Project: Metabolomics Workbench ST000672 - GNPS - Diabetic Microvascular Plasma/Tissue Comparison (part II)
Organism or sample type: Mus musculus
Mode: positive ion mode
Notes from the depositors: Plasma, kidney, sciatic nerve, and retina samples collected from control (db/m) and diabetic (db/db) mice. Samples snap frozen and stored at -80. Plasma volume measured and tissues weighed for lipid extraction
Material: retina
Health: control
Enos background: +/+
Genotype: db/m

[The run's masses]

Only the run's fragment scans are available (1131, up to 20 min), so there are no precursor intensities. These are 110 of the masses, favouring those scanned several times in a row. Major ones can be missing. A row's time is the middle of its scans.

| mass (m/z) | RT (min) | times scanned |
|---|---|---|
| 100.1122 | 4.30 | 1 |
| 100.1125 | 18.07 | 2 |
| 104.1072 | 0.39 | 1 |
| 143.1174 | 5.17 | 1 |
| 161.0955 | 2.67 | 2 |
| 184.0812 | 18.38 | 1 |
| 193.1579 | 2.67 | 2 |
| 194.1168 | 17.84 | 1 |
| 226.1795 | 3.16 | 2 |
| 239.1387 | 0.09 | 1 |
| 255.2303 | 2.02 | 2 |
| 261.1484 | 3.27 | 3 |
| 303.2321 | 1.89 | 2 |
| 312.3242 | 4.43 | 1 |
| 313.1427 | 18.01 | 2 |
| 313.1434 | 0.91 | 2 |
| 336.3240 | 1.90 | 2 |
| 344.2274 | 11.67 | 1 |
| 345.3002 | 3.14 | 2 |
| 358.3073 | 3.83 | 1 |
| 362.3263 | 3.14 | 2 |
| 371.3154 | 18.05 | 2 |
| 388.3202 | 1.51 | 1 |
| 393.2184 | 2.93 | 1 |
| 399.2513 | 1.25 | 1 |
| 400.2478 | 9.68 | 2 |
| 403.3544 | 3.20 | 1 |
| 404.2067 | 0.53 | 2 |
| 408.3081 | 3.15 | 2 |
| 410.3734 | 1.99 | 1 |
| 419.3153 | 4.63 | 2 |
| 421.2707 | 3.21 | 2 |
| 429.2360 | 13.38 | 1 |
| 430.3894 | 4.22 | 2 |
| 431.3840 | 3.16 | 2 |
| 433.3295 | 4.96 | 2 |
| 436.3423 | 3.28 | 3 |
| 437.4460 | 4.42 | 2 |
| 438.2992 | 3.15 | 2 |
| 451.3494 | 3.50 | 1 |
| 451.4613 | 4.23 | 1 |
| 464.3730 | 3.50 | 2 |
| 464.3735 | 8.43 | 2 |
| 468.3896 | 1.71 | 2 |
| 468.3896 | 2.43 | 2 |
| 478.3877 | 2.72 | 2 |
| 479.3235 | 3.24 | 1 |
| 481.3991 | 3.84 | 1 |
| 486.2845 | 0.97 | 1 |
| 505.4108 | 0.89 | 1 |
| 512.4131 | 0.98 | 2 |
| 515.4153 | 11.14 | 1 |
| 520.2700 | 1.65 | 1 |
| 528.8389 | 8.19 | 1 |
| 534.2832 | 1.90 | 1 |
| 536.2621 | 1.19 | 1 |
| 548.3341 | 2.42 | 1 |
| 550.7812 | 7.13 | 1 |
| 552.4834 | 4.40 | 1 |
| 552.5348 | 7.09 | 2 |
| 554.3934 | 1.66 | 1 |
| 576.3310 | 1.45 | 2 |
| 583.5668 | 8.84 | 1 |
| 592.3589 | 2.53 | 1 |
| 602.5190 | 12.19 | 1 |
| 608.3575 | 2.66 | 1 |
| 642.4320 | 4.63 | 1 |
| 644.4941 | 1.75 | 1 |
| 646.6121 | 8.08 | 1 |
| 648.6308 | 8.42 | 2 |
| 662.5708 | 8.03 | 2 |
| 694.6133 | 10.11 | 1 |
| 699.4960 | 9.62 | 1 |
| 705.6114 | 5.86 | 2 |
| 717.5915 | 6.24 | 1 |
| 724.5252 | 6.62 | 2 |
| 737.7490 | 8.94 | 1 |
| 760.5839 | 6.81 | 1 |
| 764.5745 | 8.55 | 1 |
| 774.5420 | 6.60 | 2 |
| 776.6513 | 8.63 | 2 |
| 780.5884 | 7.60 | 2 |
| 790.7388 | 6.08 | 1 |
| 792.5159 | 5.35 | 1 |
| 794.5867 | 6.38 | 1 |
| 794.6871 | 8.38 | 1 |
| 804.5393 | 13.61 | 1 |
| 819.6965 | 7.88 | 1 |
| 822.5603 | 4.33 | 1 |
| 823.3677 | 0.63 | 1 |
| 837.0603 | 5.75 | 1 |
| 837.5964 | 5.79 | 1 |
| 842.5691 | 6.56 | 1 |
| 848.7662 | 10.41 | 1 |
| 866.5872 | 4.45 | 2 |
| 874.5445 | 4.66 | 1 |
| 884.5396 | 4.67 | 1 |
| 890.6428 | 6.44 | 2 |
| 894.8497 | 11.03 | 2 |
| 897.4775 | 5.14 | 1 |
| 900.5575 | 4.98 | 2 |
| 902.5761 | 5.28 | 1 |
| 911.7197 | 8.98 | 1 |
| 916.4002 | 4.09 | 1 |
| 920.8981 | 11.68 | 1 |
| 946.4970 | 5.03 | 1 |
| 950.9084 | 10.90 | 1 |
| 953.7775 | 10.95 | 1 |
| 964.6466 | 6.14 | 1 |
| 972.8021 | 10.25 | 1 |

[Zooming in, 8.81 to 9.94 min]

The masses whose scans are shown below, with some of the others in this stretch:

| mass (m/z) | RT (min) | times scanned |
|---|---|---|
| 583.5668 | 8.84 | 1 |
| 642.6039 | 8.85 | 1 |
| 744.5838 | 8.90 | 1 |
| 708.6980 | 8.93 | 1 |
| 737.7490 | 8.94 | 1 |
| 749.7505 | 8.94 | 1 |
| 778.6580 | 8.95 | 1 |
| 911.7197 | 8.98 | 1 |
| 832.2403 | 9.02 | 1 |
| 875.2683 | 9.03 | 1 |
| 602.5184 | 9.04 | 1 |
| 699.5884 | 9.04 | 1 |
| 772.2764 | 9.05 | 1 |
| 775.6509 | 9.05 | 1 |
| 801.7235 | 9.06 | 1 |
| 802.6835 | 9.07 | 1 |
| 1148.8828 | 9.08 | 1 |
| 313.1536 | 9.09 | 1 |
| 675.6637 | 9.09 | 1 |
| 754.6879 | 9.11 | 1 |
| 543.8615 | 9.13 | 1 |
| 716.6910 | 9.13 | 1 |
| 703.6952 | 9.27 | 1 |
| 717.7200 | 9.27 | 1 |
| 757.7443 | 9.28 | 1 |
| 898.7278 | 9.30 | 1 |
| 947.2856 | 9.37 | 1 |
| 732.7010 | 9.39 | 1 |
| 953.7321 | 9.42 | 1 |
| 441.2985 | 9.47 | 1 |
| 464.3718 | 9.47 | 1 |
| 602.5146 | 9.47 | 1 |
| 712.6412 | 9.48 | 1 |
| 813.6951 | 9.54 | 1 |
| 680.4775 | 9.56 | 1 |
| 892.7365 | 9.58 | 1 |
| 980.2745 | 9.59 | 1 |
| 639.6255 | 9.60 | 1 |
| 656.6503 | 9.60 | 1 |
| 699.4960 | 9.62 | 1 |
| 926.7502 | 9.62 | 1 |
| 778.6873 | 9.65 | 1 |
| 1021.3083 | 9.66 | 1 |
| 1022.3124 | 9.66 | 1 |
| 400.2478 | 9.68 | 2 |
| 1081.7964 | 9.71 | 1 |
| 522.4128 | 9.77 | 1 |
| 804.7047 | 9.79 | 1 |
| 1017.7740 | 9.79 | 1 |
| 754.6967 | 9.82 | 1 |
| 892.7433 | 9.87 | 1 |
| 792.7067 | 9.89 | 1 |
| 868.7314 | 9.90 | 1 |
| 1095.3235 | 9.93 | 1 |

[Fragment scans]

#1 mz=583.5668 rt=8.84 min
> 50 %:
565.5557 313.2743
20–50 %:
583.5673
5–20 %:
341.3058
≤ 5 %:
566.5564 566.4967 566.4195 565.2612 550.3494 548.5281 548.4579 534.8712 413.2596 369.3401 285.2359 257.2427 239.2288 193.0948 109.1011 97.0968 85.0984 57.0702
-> Composition C37H75O4+; not identified further. (p = 1.00).
Assigned peaks:
313.2743 = C19H37O3+
341.3058 = C21H41O3+
565.5557 = C37H73O3+ (loss of H2O)
583.5673 = C37H75O4+ (precursor)

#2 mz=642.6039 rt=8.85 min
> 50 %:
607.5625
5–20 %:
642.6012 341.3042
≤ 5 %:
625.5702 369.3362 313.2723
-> Ion formula probably C39H80NO5+.
Assigned peaks:
341.3042 = C21H41O3+
607.5625 = C39H75O4+ (loss of H2O + NH3)
642.6012 = C39H80NO5+ (precursor)

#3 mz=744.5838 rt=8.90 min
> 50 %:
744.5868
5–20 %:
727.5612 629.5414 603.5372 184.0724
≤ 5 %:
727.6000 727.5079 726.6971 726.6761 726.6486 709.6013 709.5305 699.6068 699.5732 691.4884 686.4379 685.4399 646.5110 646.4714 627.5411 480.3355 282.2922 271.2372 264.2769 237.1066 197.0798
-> Ion formula probably C42H83NO7P+. This scan alone may not settle the call. (p = 0.59).
Assigned peaks:
184.0724 = C5H15NO4P+
197.0798 = C10H13O4+
603.5372 = C39H71O4+
727.5612 = C42H80O7P+ (loss of NH3)
744.5868 = C42H83NO7P+ (precursor)

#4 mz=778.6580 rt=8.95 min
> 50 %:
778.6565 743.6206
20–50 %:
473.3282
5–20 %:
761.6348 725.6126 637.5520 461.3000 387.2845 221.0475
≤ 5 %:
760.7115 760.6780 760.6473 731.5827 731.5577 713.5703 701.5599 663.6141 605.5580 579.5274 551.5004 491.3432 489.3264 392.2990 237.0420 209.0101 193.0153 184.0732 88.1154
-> Precursor loses NH3 to 761.6348, H2O + NH3 to 743.6206.

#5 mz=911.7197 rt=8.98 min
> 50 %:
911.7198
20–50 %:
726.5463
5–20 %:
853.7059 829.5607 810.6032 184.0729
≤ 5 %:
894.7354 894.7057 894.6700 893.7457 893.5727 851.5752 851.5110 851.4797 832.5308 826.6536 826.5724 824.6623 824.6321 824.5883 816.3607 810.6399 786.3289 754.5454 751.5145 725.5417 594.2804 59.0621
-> Ion C52H100N2O8P+, likely [M+NH4]+ of C52H96NO8P; structure open. (p = 0.76).
Assigned peaks:
184.0729 = C5H15NO4P+
726.5463 = C41H77NO7P+
810.6032 = C46H85NO8P+
853.7059 = C51H98O7P+ (loss of CH2N2O)
911.7198 = C52H100N2O8P+ (precursor)

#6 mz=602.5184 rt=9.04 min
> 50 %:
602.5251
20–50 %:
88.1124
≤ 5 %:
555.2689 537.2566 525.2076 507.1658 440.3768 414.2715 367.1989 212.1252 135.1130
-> Small ions: 135.1130 C5H15N2O2+, 88.1124 C5H14N+.

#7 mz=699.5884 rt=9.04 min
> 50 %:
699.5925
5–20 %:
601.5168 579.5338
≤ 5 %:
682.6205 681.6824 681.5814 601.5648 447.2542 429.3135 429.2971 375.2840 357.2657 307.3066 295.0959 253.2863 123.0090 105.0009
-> Likely inorganic or metal-containing ion. (p = 0.80)

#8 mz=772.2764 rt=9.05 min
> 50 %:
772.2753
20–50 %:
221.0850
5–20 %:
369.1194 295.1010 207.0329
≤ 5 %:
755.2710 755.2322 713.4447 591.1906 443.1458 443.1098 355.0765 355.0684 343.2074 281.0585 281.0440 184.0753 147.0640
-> Likely siloxane background ion. (p = 0.95)

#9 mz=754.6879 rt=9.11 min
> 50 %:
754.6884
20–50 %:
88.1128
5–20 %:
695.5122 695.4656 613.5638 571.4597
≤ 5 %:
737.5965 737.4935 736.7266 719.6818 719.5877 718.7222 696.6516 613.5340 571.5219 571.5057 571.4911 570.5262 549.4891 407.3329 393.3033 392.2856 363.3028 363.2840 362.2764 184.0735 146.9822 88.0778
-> Composition C46H92NO6+; not identified further. This scan alone may not settle the call.

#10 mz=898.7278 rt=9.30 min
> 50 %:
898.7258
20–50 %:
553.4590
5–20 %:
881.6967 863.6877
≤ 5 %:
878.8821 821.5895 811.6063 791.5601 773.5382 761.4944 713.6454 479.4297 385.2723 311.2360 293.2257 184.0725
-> Ion formula probably C59H96NO5+.
Assigned peaks:
293.2257 = C22H29+
311.2360 = C22H31O+
385.2723 = C25H37O3+
553.4590 = C37H61O3+
863.6877 = C59H91O4+ (loss of H2O + NH3)
881.6967 = C59H93O5+ (loss of NH3)
898.7258 = C59H96NO5+ (precursor)

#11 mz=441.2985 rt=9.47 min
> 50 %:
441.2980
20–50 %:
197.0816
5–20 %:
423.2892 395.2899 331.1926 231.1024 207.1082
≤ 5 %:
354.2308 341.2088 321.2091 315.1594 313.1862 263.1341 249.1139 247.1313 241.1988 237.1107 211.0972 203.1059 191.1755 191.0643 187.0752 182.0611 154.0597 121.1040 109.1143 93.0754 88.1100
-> Ion formula probably C28H41O4+. (p = 0.52).
Assigned peaks:
187.0752 = C12H11O2+
197.0816 = C10H13O4+
203.1059 = C13H15O2+
211.0972 = C11H15O4+
231.1024 = C14H15O3+
423.2892 = C28H39O3+ (loss of H2O)
441.2980 = C28H41O4+ (precursor)

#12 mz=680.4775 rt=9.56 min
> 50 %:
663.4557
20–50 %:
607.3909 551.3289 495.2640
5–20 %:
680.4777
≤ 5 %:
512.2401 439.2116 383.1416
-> [M+NH4]+ of C42H63O4P; probably Tris(2,4-di-tert-butylphenyl)phosphate, CC(C)(C)c1ccc(OP(=O)(Oc2ccc(C(C)(C)C)cc2C(C)(C)C)Oc2ccc(C(C)(C)C)cc2C(C)(C)C)c(C(C)(C)C)c1 or a near isomer. (p = 0.78).
Candidates for C42H63O4P [M+NH4]+, with the chance of each:
Tris(2,4-di-tert-butylphenyl)phosphate, CC(C)(C)c1ccc(OP(=O)(Oc2ccc(C(C)(C)C)cc2C(C)(C)C)Oc2ccc(C(C)(C)C)cc2C(C)(C)C)c(C(C)(C)C)c1 36%
tris(3,5-ditert-butylphenyl) phosphate, CC(C)(C)c1cc(OP(=O)(Oc2cc(C(C)(C)C)cc(C(C)(C)C)c2)Oc2cc(C(C)(C)C)cc(C(C)(C)C)c2)cc(C(C)(C)C)c1 4%
something else 60%
Assigned peaks:
495.2640 = C30H40O4P+
551.3289 = C34H48O4P+
607.3909 = C38H56O4P+ (loss of C4H11N)
663.4557 = C42H64O4P+ (loss of NH3)
680.4777 = C42H67NO4P+ (precursor)

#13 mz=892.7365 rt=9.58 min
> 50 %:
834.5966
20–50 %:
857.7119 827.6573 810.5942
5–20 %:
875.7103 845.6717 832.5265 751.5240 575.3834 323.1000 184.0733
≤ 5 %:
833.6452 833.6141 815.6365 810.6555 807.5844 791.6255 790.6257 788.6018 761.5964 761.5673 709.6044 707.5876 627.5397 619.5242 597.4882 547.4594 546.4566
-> Ion formula probably C57H98NO6+.

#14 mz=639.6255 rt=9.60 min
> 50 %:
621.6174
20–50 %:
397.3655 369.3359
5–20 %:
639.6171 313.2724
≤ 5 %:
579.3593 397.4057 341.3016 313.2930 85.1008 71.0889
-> Composition C41H83O4+; not identified further. (p = 1.00). Likely class: Glycerolipids.
Assigned peaks:
313.2724 = C19H37O3+
369.3359 = C23H45O3+
397.3655 = C25H49O3+
621.6174 = C41H81O3+ (loss of H2O)

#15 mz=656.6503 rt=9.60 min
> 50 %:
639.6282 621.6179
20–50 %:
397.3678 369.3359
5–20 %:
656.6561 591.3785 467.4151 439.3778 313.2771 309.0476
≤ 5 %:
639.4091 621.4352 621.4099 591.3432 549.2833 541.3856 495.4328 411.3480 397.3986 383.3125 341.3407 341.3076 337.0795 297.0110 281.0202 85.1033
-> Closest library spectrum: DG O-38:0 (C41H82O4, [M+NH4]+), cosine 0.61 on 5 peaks; too weak to name it. Tentative formulas, best first: C41H86NO4+, score 0.08.

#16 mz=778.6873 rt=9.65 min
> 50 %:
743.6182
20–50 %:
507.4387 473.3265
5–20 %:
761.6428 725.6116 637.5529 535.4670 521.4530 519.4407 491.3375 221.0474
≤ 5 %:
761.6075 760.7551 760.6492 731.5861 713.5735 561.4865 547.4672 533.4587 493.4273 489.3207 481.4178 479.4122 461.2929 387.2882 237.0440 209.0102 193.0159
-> Ion formula probably C48H92NO6+. This scan alone may not settle the call.

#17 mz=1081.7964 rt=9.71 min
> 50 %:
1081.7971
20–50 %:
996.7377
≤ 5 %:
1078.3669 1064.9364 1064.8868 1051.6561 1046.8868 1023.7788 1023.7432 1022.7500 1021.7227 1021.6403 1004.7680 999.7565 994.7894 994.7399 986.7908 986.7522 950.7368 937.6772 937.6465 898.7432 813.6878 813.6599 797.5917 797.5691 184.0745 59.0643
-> Ion formula probably C71H105N2O6+. Another ion of the same compound would help confirm this.

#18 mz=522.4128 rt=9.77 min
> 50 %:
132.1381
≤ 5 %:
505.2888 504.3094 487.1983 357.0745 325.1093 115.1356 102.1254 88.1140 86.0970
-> Tentative formulas, best first: C31H56NO5+, score 0.32. Small ions: 132.1381 C7H18NO+.

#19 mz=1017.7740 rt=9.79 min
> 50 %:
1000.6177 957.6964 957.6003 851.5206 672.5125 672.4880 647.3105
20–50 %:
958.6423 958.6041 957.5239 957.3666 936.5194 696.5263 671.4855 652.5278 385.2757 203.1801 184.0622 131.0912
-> Ion formula probably C67H102NO6+. What was isolated is the M+1 isotope of that ion.

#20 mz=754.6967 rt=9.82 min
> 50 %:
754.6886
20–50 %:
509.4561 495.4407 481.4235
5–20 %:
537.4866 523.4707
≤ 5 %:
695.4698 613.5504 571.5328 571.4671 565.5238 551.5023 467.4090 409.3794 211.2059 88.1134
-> Ion formula probably C46H92NO6+.
Assigned peaks:
467.4090 = C29H55O4+
481.4235 = C30H57O4+
495.4407 = C31H59O4+
509.4561 = C32H61O4+
523.4707 = C33H63O4+
537.4866 = C34H65O4+
754.6886 = C46H92NO6+ (precursor)

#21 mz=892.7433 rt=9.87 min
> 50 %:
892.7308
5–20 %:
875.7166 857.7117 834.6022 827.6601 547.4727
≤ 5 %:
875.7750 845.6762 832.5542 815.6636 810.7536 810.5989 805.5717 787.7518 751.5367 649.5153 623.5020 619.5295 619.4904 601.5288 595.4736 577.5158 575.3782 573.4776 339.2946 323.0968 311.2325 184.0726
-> Composition C57H98NO6+; not identified further. This scan alone may not settle the call.

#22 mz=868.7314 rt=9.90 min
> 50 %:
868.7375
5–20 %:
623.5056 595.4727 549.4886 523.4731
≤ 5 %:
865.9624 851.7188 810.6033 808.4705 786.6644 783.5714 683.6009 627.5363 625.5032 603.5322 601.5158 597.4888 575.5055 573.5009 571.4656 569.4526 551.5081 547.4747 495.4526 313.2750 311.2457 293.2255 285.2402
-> Ion formula probably C55H98NO6+.
Assigned peaks:
293.2255 = C22H29+
313.2750 = C19H37O3+
523.4731 = C33H63O4+
549.4886 = C35H65O4+
575.5055 = C37H67O4+
595.4727 = C39H63O4+
597.4888 = C39H65O4+
601.5158 = C39H69O4+
603.5322 = C39H71O4+
623.5056 = C41H67O4+
683.6009 = C45H79O4+
786.6644 = C49H88NO6+ (loss of C6H10)
868.7375 = C55H98NO6+ (precursor)

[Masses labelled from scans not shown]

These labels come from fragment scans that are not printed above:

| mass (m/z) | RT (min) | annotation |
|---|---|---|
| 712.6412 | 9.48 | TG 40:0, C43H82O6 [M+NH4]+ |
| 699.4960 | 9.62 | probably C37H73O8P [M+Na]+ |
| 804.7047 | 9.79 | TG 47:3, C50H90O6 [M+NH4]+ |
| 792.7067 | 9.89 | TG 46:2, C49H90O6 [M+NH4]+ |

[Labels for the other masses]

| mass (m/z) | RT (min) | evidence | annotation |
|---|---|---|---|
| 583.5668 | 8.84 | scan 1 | C37H75O4+ |
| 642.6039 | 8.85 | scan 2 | tentatively C39H80NO5+ |
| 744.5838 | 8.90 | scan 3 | tentatively C42H83NO7P+ |
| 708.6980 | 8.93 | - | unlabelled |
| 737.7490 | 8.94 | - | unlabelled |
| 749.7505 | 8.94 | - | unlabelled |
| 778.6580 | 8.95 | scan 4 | unlabelled |
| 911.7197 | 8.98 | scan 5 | probably C52H96NO8P [M+NH4]+ |
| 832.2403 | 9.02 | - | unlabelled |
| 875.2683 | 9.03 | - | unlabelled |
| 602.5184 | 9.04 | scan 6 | unlabelled |
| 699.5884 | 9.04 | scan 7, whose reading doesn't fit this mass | unlabelled |
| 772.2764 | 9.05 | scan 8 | probably a siloxane background ion |
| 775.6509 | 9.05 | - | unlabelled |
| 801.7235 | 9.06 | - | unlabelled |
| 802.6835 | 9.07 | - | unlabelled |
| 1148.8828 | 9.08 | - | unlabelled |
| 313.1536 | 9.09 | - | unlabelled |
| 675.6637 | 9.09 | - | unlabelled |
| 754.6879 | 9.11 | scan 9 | probably C46H92NO6+ |
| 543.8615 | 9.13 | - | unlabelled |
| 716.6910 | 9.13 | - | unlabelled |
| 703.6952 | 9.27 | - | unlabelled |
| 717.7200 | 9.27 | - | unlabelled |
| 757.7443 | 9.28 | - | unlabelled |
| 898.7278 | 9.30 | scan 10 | tentatively C59H96NO5+ |
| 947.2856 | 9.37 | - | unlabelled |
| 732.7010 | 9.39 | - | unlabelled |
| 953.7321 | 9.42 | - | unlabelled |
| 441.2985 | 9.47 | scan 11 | tentatively C28H41O4+ |
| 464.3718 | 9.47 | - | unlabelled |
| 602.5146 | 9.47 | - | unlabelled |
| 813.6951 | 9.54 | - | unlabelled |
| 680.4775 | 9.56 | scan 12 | likely Tris(2,4-di-tert-butylphenyl)phosphate or an isomer, C42H63O4P [M+NH4]+, usually a lab contaminant |
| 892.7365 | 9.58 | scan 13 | tentatively C57H98NO6+ |
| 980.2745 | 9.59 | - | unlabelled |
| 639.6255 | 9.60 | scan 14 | C41H83O4+ |
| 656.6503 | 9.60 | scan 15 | unlabelled |
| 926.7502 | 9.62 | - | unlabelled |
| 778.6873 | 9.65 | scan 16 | tentatively C48H92NO6+ |
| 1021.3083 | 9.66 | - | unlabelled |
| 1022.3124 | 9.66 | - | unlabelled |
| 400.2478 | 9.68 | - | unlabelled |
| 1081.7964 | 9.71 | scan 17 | tentatively C71H105N2O6+ |
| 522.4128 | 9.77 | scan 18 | unlabelled |
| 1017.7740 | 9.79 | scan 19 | perhaps an isotope peak of C67H102NO6+ |
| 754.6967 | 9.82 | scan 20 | tentatively C46H92NO6+ |
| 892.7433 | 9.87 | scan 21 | probably C57H98NO6+ |
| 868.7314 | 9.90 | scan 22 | tentatively C55H98NO6+ |
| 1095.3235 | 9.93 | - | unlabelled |